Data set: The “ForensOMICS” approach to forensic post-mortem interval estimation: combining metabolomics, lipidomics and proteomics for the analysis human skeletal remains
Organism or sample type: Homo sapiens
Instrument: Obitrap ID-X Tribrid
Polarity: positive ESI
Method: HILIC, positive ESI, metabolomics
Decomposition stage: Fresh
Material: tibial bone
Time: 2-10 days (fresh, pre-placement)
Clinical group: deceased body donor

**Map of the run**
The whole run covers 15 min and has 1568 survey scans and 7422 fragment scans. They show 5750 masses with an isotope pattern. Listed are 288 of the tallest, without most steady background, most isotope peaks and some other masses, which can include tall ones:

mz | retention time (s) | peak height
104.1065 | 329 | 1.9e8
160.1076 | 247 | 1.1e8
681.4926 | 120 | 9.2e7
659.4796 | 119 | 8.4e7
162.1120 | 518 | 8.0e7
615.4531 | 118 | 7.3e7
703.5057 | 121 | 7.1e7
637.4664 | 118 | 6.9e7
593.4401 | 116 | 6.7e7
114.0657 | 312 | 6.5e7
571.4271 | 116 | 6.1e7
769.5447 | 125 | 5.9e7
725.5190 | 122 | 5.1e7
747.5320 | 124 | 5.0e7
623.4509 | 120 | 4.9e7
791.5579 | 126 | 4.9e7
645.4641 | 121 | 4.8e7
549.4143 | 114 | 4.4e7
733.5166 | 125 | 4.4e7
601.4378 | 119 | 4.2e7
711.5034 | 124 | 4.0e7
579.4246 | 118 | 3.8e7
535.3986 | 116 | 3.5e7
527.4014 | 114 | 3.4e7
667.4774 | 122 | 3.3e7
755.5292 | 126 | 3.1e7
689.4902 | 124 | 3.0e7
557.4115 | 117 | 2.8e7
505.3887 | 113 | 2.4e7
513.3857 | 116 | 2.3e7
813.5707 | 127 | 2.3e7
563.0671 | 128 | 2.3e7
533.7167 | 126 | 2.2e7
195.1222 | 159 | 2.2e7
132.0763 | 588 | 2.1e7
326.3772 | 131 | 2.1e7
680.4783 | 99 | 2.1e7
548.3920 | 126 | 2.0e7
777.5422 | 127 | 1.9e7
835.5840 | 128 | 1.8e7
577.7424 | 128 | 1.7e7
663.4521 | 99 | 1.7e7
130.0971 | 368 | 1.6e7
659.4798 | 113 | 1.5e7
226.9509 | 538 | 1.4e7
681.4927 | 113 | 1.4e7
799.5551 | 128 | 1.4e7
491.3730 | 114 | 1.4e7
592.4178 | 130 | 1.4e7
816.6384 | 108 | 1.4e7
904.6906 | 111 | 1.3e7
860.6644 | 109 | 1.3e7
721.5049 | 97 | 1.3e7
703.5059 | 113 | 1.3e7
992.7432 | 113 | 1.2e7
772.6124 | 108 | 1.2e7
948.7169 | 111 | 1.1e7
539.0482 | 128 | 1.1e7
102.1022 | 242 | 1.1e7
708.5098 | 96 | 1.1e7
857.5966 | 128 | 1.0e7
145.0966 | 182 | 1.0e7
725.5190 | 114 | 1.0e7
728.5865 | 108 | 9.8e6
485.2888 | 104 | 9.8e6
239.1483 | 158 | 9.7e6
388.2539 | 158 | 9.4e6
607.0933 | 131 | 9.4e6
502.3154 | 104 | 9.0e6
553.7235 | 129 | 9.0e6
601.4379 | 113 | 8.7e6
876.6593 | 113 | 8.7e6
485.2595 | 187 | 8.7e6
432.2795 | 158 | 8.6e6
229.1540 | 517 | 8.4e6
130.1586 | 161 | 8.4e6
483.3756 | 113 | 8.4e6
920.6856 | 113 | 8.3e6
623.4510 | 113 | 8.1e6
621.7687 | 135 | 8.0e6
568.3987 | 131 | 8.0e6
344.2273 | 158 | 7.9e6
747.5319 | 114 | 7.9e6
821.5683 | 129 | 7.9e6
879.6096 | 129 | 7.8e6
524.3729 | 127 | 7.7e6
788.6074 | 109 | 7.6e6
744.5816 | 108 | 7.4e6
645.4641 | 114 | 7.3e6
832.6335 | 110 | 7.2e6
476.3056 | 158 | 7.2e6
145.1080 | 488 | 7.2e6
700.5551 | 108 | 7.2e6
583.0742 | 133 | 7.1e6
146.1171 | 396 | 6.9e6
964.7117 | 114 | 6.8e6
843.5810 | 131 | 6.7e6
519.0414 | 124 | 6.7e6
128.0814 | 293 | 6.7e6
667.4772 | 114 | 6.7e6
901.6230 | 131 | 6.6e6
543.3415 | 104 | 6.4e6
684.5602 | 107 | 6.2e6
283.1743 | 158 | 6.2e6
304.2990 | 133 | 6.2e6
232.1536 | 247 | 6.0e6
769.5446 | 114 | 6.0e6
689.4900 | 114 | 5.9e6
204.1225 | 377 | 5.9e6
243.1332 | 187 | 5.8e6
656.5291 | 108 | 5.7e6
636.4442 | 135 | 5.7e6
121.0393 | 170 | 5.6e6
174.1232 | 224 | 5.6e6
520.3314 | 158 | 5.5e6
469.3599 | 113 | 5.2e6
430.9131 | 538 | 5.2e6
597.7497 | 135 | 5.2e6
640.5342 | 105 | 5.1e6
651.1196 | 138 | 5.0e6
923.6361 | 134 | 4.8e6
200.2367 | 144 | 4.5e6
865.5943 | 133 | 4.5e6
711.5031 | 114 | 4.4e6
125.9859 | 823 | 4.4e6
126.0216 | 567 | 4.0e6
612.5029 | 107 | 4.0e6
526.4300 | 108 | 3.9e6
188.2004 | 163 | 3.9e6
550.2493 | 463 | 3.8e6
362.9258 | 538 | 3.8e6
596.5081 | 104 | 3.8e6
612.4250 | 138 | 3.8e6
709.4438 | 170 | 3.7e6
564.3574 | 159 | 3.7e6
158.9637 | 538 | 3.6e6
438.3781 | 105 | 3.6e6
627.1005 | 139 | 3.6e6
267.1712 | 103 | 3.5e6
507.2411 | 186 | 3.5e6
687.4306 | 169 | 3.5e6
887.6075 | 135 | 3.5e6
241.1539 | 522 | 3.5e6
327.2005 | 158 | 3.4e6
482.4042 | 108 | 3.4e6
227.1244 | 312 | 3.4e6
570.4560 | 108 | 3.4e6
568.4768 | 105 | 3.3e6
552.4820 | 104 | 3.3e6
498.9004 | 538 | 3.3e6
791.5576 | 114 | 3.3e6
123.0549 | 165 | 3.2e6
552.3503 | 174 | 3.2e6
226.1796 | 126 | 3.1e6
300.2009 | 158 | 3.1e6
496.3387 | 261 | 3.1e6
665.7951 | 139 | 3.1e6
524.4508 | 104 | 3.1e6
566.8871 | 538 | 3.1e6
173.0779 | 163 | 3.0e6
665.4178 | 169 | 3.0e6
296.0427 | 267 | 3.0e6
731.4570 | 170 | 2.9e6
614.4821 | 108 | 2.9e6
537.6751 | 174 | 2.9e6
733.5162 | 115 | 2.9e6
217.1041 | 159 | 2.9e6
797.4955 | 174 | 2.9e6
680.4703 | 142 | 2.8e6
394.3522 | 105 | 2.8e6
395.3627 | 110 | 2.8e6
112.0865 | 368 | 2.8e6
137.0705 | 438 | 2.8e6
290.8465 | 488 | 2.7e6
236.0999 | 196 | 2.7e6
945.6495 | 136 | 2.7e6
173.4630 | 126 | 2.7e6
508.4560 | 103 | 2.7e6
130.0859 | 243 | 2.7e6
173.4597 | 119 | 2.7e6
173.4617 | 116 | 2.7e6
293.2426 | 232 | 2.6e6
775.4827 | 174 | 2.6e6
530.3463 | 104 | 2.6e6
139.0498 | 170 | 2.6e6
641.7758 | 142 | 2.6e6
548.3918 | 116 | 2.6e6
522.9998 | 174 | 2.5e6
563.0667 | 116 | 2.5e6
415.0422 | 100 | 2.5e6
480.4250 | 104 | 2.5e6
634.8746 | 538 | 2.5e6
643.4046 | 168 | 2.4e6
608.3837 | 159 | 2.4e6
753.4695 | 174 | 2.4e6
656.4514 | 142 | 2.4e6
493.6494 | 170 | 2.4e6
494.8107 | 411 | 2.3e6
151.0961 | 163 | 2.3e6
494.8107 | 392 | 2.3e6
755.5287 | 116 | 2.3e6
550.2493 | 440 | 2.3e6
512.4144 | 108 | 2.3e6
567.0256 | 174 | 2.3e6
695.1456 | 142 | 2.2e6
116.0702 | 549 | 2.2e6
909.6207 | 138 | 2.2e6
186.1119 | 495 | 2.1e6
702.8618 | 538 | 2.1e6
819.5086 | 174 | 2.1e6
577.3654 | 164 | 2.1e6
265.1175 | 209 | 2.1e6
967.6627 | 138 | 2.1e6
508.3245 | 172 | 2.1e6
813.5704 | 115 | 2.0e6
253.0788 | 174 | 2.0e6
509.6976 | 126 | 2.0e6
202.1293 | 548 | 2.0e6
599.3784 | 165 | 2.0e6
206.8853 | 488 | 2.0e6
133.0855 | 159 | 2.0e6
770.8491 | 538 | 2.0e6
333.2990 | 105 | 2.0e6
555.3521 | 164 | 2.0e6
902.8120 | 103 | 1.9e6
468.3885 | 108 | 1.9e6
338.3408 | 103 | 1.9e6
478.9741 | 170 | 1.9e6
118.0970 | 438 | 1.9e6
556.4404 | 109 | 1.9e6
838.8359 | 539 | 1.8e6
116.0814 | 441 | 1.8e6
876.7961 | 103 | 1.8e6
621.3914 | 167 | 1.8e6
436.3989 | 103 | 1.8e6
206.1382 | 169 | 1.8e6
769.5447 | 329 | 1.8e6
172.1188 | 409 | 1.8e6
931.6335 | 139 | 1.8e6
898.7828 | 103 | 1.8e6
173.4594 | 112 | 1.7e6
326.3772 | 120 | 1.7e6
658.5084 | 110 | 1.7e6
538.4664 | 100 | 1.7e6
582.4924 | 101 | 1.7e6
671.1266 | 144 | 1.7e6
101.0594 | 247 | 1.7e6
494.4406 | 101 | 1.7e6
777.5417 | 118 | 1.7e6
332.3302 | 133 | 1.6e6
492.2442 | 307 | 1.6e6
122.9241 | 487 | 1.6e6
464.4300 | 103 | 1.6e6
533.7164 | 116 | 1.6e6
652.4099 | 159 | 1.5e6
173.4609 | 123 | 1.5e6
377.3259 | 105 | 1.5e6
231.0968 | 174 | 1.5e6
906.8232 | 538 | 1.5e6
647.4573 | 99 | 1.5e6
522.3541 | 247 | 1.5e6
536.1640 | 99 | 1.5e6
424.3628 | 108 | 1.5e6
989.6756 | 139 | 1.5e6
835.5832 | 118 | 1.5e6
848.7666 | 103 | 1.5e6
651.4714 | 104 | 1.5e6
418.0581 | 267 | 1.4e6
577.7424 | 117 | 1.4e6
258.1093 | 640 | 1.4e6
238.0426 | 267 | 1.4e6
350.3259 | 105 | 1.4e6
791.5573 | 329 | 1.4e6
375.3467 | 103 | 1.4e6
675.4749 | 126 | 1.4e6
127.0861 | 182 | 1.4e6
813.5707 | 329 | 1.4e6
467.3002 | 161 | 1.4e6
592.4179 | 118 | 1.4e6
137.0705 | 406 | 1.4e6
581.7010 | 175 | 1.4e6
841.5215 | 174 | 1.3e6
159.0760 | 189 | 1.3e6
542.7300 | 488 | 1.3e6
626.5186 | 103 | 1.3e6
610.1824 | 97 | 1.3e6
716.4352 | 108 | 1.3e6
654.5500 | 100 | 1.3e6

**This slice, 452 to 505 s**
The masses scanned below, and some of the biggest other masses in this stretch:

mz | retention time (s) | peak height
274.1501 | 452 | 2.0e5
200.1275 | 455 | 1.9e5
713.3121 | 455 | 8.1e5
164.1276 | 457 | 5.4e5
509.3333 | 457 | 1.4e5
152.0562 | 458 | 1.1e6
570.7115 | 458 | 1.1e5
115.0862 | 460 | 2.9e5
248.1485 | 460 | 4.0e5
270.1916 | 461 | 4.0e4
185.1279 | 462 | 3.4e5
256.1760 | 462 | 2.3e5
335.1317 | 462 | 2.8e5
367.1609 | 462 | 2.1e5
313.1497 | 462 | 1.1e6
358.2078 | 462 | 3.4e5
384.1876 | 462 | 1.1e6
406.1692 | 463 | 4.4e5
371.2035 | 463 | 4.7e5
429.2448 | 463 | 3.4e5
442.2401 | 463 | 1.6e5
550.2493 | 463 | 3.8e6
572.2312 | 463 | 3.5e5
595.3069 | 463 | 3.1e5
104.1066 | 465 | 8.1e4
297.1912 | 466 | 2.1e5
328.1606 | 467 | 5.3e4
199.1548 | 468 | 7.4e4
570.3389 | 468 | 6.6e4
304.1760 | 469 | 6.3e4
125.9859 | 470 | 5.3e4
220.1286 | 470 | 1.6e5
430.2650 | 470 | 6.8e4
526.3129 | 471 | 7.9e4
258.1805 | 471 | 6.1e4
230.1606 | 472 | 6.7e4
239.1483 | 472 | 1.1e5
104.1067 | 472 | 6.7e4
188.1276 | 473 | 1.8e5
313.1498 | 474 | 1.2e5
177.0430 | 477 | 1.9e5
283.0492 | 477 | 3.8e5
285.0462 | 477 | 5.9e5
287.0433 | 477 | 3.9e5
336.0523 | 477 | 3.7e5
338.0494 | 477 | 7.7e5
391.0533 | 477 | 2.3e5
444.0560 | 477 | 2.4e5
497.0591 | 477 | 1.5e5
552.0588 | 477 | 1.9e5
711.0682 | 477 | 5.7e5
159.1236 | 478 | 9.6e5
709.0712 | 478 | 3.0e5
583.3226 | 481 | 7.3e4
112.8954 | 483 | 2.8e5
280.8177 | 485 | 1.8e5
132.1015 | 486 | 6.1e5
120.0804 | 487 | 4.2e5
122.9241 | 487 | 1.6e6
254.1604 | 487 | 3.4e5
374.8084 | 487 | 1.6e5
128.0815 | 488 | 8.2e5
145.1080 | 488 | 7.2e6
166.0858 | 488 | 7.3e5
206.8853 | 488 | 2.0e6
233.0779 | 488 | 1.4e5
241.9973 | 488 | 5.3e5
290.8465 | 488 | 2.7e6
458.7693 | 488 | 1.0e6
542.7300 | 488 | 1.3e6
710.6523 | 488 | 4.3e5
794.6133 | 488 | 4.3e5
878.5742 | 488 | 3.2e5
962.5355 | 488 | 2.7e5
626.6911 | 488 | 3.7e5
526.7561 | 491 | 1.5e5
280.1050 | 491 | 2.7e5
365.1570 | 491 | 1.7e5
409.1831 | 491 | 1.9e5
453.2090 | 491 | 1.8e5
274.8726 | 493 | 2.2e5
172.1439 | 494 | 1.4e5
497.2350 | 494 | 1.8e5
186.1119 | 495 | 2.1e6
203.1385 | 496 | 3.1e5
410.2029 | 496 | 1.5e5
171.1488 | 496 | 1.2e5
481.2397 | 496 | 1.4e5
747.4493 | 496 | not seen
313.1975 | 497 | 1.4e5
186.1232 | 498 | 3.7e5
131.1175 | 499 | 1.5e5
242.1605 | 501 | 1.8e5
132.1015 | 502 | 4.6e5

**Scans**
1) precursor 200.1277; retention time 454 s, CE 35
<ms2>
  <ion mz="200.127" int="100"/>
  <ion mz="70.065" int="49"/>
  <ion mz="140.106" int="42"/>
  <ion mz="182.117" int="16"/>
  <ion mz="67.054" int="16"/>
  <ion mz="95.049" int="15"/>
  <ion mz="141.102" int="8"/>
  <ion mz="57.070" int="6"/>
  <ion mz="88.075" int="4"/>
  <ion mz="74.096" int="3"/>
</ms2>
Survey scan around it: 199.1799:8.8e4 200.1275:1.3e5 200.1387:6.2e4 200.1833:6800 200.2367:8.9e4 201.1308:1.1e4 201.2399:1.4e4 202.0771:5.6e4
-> The ion is C10H18NO3+.

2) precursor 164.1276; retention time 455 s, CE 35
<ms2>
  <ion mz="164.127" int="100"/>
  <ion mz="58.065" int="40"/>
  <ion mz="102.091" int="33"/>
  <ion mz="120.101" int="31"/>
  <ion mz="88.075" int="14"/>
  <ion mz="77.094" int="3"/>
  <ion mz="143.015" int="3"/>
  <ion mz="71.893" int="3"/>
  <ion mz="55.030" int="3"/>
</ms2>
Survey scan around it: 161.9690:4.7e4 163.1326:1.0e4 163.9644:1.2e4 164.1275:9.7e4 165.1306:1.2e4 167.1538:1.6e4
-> Assigned ions: 120.101 C5H14NO2+, 102.091 C5H12NO+, 88.075 C4H10NO+, 58.065 C3H8N+. Likely tris(2-hydroxyethyl)-methylazanium, C[N+](CCO)(CCO)CCO (C7H18NO3, [M]+). Likely class: Organonitrogen compounds.
Possible structures for C7H18NO3 [M]+ (probability):
- 75% tris(2-hydroxyethyl)-methylazanium, C[N+](CCO)(CCO)CCO
- 25% not listed

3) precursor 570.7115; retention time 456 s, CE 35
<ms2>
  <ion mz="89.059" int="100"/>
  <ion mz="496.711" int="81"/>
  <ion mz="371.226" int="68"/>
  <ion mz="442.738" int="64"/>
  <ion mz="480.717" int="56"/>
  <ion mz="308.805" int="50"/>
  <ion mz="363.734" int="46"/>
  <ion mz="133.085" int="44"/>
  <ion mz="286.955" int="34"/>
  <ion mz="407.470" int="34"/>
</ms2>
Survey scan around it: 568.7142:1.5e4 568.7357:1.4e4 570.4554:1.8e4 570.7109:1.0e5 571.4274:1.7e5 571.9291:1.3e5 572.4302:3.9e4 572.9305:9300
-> Reads as inorganic or metal-containing ion. A better scan would help confirm this.

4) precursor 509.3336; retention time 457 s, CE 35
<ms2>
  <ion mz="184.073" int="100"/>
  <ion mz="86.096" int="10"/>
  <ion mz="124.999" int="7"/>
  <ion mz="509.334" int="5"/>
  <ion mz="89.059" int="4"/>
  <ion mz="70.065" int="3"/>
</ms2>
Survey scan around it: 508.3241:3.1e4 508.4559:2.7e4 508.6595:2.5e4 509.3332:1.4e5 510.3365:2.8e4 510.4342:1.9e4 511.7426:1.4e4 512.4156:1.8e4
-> The ion is C24H50N2O7P+.
Possible structures for C24H49N2O7P [M+H]+ (probability):
- 14% CCCCCCCCCCCCCCCC(=O)NC(COP(=O)([O-])OCC[N+](C)(C)C)C(=O)O
- 86% not listed

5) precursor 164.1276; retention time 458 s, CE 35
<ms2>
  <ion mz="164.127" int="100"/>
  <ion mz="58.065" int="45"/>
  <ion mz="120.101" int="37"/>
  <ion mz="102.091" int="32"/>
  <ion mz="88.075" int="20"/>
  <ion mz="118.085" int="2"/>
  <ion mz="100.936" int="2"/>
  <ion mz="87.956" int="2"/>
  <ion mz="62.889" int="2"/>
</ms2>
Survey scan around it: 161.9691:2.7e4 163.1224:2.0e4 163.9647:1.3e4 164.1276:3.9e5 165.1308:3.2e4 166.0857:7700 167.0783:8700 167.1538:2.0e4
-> Fragments: 120.101 C5H14NO2+, 58.065 C3H8N+. The ion is C7H18NO3+. Likely class: Organonitrogen compounds.

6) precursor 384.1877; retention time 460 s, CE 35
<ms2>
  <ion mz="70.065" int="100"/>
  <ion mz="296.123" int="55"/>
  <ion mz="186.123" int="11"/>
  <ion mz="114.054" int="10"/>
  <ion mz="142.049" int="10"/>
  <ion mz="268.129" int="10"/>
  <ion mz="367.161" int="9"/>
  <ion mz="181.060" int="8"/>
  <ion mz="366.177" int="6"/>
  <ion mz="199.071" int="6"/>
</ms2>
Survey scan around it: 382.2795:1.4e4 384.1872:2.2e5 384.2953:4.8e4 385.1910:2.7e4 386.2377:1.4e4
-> Fragments: 296.123 C13H18N3O5+, 186.123 C8H16N3O2+, 70.065 C4H8N+. Ion C16H26N5O6+, likely [M+H]+ of C16H25N5O6; structure open.
Possible structures for C16H25N5O6 [M+H]+ (probability):
- 19% CC(NC(=O)C1CCCN1C(=O)CNC(=O)C1CC(O)CN1C=O)C(N)=O (in silico)
- 81% not listed

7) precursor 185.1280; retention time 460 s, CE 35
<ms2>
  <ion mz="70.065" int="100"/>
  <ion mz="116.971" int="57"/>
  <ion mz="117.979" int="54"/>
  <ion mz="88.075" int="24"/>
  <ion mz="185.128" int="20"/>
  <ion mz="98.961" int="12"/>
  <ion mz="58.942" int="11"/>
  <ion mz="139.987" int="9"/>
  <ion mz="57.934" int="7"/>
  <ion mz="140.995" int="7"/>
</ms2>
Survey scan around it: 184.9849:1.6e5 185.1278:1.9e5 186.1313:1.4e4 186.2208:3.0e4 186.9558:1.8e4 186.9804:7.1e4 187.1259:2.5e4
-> Fragments: 88.075 C4H10NO+, 70.065 C4H8N+. Ion C9H17N2O2+, likely [M+H]+ of C9H16N2O2; structure open.

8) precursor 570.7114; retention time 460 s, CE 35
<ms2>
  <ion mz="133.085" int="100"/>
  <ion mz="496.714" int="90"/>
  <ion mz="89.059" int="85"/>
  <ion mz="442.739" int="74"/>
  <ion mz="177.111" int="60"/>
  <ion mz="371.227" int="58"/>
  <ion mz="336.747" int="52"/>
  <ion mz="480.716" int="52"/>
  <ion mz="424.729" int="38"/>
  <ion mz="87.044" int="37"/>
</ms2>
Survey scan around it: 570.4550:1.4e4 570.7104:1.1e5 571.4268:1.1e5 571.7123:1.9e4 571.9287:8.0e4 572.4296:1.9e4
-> Reads as inorganic or metal-containing ion. A better scan would help confirm this.

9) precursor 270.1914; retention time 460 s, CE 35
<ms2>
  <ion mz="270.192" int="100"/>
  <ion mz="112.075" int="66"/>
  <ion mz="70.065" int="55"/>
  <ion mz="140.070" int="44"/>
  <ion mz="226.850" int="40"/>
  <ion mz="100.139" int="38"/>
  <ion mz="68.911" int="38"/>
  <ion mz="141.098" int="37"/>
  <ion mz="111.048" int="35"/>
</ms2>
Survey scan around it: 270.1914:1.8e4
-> The ion is C12H24N5O2+. A better scan would help confirm this.

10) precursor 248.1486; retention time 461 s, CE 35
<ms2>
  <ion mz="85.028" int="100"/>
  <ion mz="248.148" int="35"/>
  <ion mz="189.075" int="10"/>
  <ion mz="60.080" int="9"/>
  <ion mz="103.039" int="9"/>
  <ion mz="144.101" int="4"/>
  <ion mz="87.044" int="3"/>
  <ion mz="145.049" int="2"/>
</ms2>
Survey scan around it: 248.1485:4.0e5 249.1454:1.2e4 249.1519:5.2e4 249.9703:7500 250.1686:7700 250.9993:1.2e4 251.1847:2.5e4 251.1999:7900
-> Neutral losses: C3H9N (trimethylamine) to 189.075. Diagnostic: 85.028 acylcarnitine marker, 60.080 protonated trimethylamine. [M+H]+ of CAR 4:0;O, C11H21NO5; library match, given at the level the spectrum supports.

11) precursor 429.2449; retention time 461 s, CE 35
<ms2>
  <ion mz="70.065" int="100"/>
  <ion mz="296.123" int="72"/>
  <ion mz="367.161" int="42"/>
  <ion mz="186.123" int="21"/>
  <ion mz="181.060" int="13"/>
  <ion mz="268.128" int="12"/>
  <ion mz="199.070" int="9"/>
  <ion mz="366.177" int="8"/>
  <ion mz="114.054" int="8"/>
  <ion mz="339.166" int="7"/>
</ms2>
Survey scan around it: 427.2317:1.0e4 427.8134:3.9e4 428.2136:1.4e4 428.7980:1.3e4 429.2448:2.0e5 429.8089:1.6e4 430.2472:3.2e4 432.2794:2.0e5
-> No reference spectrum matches. No formula scored well.

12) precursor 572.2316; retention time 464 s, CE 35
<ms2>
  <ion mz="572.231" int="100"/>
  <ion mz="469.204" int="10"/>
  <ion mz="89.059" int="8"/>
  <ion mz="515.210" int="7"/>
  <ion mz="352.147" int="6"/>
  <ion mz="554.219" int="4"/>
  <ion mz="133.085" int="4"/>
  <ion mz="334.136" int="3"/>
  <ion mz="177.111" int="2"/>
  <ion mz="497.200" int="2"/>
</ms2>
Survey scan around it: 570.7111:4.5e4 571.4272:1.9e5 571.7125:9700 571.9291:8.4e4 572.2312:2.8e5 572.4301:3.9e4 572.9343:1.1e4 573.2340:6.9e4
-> Fragments: 469.204 C22H30N4NaO6+, 89.059 C4H9O2+. Ion C25H35N5NaO9+, likely [M+Na]+ of C25H35N5O9; structure open. Likely class: Polypeptides.

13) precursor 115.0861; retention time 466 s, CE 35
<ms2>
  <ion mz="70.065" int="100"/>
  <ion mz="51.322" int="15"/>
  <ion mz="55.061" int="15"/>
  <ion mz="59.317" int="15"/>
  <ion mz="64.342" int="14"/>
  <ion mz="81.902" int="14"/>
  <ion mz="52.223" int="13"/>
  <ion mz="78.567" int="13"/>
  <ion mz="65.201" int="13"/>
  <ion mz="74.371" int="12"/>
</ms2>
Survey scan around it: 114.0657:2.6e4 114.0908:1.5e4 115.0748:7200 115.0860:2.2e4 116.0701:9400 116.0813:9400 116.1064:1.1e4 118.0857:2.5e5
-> Ion C5H11N2O+, likely [M+H]+ of C5H10N2O; structure open. Some main peaks are unassigned, so the spectrum may be mixed.

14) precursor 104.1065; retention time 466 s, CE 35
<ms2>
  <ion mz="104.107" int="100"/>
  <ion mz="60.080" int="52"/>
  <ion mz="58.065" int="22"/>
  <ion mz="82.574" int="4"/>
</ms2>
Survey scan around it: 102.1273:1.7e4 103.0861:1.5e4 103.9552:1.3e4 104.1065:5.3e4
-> Peaks explained: 60.080 C3H10N+, 58.065 C3H8N+. Tentatively Choline, C[N+](C)(C)CCO (C5H14NO, [M]+).
Possible structures for C5H14NO [M]+ (probability):
- 58% Choline, C[N+](C)(C)CCO
- 42% not listed

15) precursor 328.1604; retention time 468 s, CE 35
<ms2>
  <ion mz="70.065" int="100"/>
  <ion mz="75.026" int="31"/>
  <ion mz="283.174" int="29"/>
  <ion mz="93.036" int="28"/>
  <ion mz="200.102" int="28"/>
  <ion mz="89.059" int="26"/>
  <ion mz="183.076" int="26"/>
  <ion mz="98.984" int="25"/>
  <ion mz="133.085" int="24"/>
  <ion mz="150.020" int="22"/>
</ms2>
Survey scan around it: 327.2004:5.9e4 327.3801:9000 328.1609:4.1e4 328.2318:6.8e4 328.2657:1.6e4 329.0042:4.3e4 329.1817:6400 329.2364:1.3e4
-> Peaks explained: 200.102 C8H14N3O3+, 183.076 C8H11N2O3+, 133.085 C6H13O3+, 89.059 C4H9O2+, 70.065 C4H8N+. Best ion formula, uncertain: C13H22N5O5+. Some main peaks are unassigned, so the spectrum may be mixed. The spectrum may be mixed.

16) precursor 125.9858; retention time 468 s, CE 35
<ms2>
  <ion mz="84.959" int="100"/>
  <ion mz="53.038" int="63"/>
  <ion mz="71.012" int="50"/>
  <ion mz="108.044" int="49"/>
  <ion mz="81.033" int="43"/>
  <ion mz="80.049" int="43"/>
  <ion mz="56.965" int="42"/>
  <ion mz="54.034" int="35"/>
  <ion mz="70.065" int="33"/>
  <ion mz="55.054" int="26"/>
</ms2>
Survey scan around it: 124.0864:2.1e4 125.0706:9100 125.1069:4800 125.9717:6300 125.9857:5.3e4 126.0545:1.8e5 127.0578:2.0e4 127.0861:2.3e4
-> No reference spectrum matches. No formula scored well. The spectrum may be mixed.

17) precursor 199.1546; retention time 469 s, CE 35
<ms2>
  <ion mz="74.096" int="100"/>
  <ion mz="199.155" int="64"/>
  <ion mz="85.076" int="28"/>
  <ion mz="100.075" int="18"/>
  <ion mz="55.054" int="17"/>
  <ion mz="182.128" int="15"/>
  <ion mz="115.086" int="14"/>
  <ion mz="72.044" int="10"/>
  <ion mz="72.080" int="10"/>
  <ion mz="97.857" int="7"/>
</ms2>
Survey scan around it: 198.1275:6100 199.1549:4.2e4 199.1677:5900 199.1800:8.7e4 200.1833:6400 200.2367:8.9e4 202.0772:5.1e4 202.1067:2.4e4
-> Fragments: 85.076 C4H9N2+, 74.096 C4H12N+. Ion C9H19N4O+, likely [M+H]+ of C9H18N4O; structure open. The spectrum may be mixed.

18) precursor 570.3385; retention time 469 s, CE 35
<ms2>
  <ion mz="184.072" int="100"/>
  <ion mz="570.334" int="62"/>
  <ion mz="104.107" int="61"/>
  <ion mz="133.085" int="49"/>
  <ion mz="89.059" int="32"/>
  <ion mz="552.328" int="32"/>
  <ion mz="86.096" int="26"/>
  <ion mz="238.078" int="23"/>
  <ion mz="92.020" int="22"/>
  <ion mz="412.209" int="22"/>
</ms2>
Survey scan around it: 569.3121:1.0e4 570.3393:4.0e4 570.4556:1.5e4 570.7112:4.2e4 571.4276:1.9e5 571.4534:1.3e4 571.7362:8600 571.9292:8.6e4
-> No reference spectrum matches. No formula scored well. Precursor loses H2O to 552.328. The spectrum may be mixed.

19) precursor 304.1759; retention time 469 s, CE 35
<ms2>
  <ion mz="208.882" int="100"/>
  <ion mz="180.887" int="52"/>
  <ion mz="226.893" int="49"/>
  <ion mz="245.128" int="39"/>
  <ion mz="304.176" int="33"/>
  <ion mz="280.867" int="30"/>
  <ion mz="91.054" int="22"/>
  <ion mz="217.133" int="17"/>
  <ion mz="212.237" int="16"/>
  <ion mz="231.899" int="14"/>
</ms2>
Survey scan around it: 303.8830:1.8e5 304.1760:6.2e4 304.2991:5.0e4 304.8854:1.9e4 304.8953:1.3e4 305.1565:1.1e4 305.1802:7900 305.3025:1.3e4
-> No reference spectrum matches. No formula scored well. The spectrum may be mixed.

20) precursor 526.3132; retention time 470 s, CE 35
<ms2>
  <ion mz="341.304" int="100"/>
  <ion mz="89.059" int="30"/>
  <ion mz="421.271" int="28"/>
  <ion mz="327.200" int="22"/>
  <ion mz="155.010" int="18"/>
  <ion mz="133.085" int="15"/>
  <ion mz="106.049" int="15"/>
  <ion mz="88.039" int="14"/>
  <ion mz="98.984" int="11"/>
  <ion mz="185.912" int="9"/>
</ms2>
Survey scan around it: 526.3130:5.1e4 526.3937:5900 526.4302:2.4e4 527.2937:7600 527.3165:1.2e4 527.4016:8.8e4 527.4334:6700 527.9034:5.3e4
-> Fragment formulas: 341.304 C21H41O3+, 155.010 C3H8O5P+, 133.085 C6H13O3+, 89.059 C4H9O2+. Probably LPS 18:0, C24H48NO9P, as [M+H]+.

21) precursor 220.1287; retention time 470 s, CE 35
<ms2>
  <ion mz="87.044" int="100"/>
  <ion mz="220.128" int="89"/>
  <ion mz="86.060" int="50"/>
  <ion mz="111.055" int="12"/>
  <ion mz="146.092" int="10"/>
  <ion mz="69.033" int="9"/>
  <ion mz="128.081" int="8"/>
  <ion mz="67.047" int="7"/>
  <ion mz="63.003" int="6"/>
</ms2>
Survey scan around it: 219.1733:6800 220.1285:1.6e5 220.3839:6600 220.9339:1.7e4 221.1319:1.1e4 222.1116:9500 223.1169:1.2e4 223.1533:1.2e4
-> Ion C8H18N3O4+, likely [M+H]+ of C8H17N3O4; structure open.
Possible structures for C8H17N3O4 [M+H]+ (probability):
- 19% NC(N)=NCCCC(=O)OCC(O)CO (in silico)
- 4% NC(N)=NCCCC(=O)OC(CO)CO (in silico)
- 77% not listed

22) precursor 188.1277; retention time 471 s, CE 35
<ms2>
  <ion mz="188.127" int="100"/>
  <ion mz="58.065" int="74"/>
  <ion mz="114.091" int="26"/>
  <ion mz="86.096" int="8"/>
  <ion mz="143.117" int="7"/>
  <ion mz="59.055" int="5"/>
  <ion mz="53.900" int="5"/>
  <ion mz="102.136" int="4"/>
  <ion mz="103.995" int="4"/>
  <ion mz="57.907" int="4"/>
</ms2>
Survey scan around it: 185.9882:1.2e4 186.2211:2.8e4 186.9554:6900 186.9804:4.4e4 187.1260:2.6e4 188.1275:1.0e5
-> The ion is C9H18NO3+.
Possible structures for C9H18NO3 [M]+ (probability):
- 11% CC(=O)OC1CC[N+](C)(C)CCO1 (in silico)
- 4% COC(=O)C1(O)CC[N+](C)(C)CC1 (in silico)
- 85% not listed

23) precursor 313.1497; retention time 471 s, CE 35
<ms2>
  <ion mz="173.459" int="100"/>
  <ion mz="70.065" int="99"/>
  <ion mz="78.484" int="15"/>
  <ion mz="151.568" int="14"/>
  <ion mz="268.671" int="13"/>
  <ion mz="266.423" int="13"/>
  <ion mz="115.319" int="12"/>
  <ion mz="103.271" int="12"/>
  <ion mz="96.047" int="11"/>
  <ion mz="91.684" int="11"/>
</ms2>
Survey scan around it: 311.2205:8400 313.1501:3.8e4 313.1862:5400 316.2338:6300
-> Best ion formula, uncertain: C13H21N4O5+. A better scan would help confirm this. Some main peaks are unassigned, so the spectrum may be mixed.

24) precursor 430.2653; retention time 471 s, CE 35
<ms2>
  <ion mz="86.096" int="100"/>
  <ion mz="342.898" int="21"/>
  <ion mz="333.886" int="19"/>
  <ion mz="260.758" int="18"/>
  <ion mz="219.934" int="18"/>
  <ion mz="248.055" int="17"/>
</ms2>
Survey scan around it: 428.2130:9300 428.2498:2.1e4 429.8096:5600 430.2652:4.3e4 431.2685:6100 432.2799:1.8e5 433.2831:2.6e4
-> Best ion formula, uncertain: C19H36N5O6+. A better scan would help confirm this.

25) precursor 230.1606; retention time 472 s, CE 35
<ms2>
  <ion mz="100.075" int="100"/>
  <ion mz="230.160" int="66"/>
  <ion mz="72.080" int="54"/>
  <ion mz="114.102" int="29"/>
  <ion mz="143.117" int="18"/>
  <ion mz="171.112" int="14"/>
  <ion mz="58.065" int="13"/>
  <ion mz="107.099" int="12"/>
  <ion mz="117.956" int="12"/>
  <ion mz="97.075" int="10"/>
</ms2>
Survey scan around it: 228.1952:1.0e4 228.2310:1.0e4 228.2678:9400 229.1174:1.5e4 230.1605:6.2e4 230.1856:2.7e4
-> Assigned ions: 171.112 C8H15N2O2+, 143.117 C7H15N2O+, 114.102 C5H12N3+, 100.075 C5H10NO+, 72.080 C4H10N+, 58.065 C3H8N+. Ion C9H20N5O2+, likely [M+H]+ of C9H19N5O2; structure open.
Possible structures for C9H19N5O2 [M+H]+ (probability):
- 9% CC(=O)NCC(=O)NCCCCNC(=N)N (in silico)
- 4% CC(NC=O)C(=O)NCCCCNC(=N)N (in silico)
- 3% CCNC(=O)C(=O)NCCCCNC(=N)N (in silico)
- 84% not listed

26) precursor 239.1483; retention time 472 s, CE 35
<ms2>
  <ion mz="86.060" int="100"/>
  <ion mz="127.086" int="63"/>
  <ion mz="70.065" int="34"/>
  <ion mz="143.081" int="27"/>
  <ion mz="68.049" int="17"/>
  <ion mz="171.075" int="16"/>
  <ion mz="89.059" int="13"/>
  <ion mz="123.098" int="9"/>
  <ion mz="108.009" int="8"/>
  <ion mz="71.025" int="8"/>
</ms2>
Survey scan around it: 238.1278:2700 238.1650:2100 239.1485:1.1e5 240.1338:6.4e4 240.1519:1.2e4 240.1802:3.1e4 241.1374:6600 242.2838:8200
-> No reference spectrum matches. No formula scored well.

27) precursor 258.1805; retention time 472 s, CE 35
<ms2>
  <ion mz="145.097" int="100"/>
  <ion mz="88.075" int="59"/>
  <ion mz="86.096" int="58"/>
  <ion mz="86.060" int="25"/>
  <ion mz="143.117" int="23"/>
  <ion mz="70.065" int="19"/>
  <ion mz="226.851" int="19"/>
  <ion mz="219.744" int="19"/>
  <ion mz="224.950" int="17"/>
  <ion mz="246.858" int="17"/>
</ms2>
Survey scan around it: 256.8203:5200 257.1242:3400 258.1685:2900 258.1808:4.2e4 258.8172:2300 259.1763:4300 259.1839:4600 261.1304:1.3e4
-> Fragment formulas: 145.097 C6H13N2O2+, 88.075 C4H10NO+, 86.096 C5H12N+. Ion C12H24N3O3+, likely [M+H]+ of C12H23N3O3; structure open.
Possible structures for C12H23N3O3 [M+H]+ (probability):
- 14% CC(C)CC(N)C(=O)NCC(=O)N1CCOCC1 (in silico)
- 4% 2-amino-3-methyl-N-(2-morpholin-4-yl-2-oxoethyl)pentanamide, CCC(C)C(N)C(=O)NCC(=O)N1CCOCC1
- 82% not listed

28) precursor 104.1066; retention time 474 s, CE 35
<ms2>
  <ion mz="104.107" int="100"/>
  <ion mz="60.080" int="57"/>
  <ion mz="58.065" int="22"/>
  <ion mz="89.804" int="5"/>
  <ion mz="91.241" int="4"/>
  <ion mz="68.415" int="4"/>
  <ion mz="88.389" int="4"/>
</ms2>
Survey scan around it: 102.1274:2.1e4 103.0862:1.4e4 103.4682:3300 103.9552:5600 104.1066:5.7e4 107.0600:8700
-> Peaks explained: 60.080 C3H10N+, 58.065 C3H8N+. Tentatively Choline, C[N+](C)(C)CCO (C5H14NO, [M]+). Likely class: Organonitrogen compounds.
Possible structures for C5H14NO [M]+ (probability):
- 58% Choline, C[N+](C)(C)CCO
- 42% not listed

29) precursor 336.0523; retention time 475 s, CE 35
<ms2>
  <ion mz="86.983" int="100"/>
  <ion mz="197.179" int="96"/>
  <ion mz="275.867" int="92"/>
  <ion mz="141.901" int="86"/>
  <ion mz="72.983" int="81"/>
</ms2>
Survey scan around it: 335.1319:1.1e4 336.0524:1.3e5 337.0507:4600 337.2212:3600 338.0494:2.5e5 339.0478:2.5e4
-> Reads as inorganic or metal-containing ion.

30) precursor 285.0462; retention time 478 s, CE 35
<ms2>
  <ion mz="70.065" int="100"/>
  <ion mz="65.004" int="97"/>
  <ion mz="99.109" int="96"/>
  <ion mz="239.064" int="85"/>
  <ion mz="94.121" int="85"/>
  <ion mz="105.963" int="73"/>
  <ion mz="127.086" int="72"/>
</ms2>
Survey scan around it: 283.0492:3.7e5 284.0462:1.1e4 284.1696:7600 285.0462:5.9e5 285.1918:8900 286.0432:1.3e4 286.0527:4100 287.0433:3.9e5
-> Best ion formula, uncertain: C10H13N4O2S2+. A better scan would help confirm this. Some main peaks are unassigned, so the spectrum may be mixed.

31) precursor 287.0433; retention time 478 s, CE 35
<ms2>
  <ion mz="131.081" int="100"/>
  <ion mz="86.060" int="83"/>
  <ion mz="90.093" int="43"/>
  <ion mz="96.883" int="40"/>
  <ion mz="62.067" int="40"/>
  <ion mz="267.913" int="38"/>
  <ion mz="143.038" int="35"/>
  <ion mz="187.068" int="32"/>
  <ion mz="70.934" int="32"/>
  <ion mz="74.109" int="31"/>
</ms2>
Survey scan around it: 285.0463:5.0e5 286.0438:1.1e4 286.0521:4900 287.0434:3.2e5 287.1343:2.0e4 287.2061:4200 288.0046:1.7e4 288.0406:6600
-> Best ion formula, uncertain: C10H13N4O2S2+. The selected precursor is its M+2 isotope peak.

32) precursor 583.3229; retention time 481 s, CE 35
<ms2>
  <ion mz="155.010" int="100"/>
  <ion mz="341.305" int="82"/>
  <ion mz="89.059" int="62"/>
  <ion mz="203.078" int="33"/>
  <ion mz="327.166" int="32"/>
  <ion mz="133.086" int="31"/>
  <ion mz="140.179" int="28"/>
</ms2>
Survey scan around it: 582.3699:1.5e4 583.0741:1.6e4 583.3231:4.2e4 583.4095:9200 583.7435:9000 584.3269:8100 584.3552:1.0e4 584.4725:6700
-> Probably LPI 18:0, C27H53O12P, as [M+H-H2O]+. A better scan would help confirm this.

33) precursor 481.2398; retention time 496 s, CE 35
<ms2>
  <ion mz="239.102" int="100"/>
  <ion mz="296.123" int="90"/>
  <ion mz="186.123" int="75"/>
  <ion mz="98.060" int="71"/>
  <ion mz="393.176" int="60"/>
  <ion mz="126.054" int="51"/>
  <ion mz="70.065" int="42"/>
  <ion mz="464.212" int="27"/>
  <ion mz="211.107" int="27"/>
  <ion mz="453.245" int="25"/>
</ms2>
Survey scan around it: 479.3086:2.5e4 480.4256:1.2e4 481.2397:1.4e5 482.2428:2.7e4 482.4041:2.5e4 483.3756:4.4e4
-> Ion C21H33N6O7+, likely [M+H]+ of C21H32N6O7; structure open.
Possible structures for C21H32N6O7 [M+H]+ (probability):
- 22% CC(NC(=O)C1CCCN1C(=O)CNC(=O)C1CC(O)CN1C(=O)C1CCCN1C=O)C(N)=O (in silico)
- 78% not listed

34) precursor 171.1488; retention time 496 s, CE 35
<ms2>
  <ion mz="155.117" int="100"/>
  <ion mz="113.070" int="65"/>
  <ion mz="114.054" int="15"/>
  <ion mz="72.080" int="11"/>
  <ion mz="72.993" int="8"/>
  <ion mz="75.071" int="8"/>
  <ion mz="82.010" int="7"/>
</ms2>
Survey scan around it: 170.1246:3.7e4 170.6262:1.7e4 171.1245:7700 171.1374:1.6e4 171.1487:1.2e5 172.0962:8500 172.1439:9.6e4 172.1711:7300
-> Fragment formulas: 155.117 C8H15N2O+, 113.070 C5H9N2O+. The ion is C9H19N2O+.

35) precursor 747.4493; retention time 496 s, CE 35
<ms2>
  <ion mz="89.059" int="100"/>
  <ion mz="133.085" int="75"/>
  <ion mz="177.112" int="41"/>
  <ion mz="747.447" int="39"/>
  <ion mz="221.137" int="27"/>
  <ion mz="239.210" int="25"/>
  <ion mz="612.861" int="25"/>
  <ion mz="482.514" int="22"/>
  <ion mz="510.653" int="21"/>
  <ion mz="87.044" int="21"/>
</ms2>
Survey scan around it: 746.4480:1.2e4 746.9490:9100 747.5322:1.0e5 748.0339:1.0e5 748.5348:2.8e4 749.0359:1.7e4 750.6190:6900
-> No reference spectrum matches. No formula scored well.

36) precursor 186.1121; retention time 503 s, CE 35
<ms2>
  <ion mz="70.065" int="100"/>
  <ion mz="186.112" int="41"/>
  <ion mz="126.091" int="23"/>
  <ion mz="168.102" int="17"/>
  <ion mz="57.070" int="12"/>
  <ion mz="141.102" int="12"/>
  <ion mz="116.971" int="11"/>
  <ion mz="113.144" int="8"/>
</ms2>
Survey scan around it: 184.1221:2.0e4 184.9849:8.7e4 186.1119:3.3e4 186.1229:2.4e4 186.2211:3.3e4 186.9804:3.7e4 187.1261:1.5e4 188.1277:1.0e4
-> Fragment formulas: 126.091 C7H12NO+, 70.065 C4H8N+. Ion C9H16NO3+, likely [M+H]+ of C9H15NO3; structure open. The spectrum may be mixed.

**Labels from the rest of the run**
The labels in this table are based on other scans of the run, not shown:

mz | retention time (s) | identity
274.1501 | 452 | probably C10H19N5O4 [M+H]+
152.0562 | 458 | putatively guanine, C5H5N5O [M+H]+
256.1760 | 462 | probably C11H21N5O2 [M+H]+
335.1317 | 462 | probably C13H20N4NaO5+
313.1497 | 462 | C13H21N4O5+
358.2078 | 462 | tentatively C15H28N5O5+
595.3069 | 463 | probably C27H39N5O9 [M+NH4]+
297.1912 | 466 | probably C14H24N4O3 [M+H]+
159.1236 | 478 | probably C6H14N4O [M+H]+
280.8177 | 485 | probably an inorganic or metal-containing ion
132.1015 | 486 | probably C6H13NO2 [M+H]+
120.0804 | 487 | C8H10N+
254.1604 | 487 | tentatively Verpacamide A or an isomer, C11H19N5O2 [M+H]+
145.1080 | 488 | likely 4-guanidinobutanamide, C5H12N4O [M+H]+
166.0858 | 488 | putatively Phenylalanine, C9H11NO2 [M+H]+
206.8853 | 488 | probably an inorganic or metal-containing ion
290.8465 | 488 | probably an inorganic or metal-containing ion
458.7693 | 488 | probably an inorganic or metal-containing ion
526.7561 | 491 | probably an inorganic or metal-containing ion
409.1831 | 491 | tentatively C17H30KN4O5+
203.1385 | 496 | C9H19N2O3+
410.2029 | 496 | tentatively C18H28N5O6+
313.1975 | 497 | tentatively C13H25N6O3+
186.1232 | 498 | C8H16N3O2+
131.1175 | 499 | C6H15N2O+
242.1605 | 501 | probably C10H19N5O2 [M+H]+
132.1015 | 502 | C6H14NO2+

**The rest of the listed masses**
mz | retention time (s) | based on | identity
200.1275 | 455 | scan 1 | C10H18NO3+
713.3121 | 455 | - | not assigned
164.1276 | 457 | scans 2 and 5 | likely tris(2-hydroxyethyl)-methylazanium, C7H18NO3 [M]+, usually a lab contaminant
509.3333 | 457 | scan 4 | C24H50N2O7P+
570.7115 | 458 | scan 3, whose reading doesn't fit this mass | not assigned
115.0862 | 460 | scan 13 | probably C5H10N2O [M+H]+ (the spectrum may be mixed)
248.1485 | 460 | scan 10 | putatively CAR 4:0;O, C11H21NO5 [M+H]+
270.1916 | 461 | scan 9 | probably C12H24N5O2+
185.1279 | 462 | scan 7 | probably C9H16N2O2 [M+H]+
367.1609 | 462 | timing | probably [M+H-NH3]+ of the molecule that gives 384.1876 (C16H25N5O6)
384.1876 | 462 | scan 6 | probably C16H25N5O6 [M+H]+
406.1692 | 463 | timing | probably [M+Na]+ of the molecule that gives 384.1876 (C16H25N5O6)
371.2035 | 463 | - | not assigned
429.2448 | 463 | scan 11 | not assigned
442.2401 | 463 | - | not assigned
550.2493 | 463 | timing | probably [M+H]+ of the molecule that gives 572.2312 (C25H35N5O9)
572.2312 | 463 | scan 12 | probably C25H35N5O9 [M+Na]+
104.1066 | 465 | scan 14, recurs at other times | tentatively Choline, C5H14NO [M]+ (perhaps background, or a peak's tail)
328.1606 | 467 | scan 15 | tentatively C13H22N5O5+ (the spectrum may be mixed)
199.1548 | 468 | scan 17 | probably C9H18N4O [M+H]+ (the spectrum may be mixed)
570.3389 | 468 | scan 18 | not assigned
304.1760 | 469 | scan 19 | not assigned
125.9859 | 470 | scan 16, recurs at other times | not assigned (perhaps background, or a peak's tail)
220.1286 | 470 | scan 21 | probably C8H17N3O4 [M+H]+
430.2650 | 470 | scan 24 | tentatively C19H36N5O6+
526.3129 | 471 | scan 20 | likely LPS 18:0, C24H48NO9P [M+H]+
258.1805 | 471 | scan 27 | probably C12H23N3O3 [M+H]+
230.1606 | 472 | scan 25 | probably C9H19N5O2 [M+H]+
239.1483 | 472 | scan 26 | not assigned
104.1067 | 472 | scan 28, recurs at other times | tentatively Choline, C5H14NO [M]+ (perhaps background, or a peak's tail)
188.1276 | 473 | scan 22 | C9H18NO3+
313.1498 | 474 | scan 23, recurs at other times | tentatively C13H21N4O5+ (the spectrum may be mixed) (perhaps background, or a peak's tail)
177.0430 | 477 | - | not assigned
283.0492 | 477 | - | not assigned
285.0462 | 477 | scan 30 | tentatively C10H13N4O2S2+ (the spectrum may be mixed)
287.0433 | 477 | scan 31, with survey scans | probably an isotope peak of 285.0462
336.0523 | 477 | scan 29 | probably an inorganic or metal-containing ion
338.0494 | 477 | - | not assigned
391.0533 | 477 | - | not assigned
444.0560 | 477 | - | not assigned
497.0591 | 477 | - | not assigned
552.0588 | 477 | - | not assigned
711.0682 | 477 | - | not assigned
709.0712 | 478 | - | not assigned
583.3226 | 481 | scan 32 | likely LPI 18:0, C27H53O12P [M+H-H2O]+
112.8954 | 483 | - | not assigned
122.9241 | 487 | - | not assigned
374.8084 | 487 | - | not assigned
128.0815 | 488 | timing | probably [M+H-NH3]+ of the molecule that gives 145.1080 (likely 4-guanidinobutanamide)
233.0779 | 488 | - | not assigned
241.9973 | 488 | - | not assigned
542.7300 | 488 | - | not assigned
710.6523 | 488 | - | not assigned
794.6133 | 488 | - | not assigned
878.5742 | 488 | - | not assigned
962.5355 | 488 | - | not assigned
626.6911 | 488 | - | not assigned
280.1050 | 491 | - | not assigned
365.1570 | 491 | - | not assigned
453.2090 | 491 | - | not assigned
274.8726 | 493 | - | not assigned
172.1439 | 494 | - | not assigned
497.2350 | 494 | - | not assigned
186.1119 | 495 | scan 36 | probably C9H15NO3 [M+H]+ (the spectrum may be mixed)
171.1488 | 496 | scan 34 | C9H19N2O+
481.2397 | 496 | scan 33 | probably C21H32N6O7 [M+H]+
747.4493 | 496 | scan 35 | not assigned

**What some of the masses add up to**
- At 462 s, 3 masses probably come from one molecule, C16H25N5O6: 384.1876 [M+H]+, 406.1692 [M+Na]+ and 367.1609 [M+H-NH3]+.
- At 463 s, 2 masses probably come from one molecule, C25H35N5O9: 572.2312 [M+Na]+ and 550.2493 [M+H]+.
- At 488 s, 2 masses probably come from one molecule, likely 4-guanidinobutanamide (C5H12N4O): 145.1080 [M+H]+ and 128.0815 [M+H-NH3]+.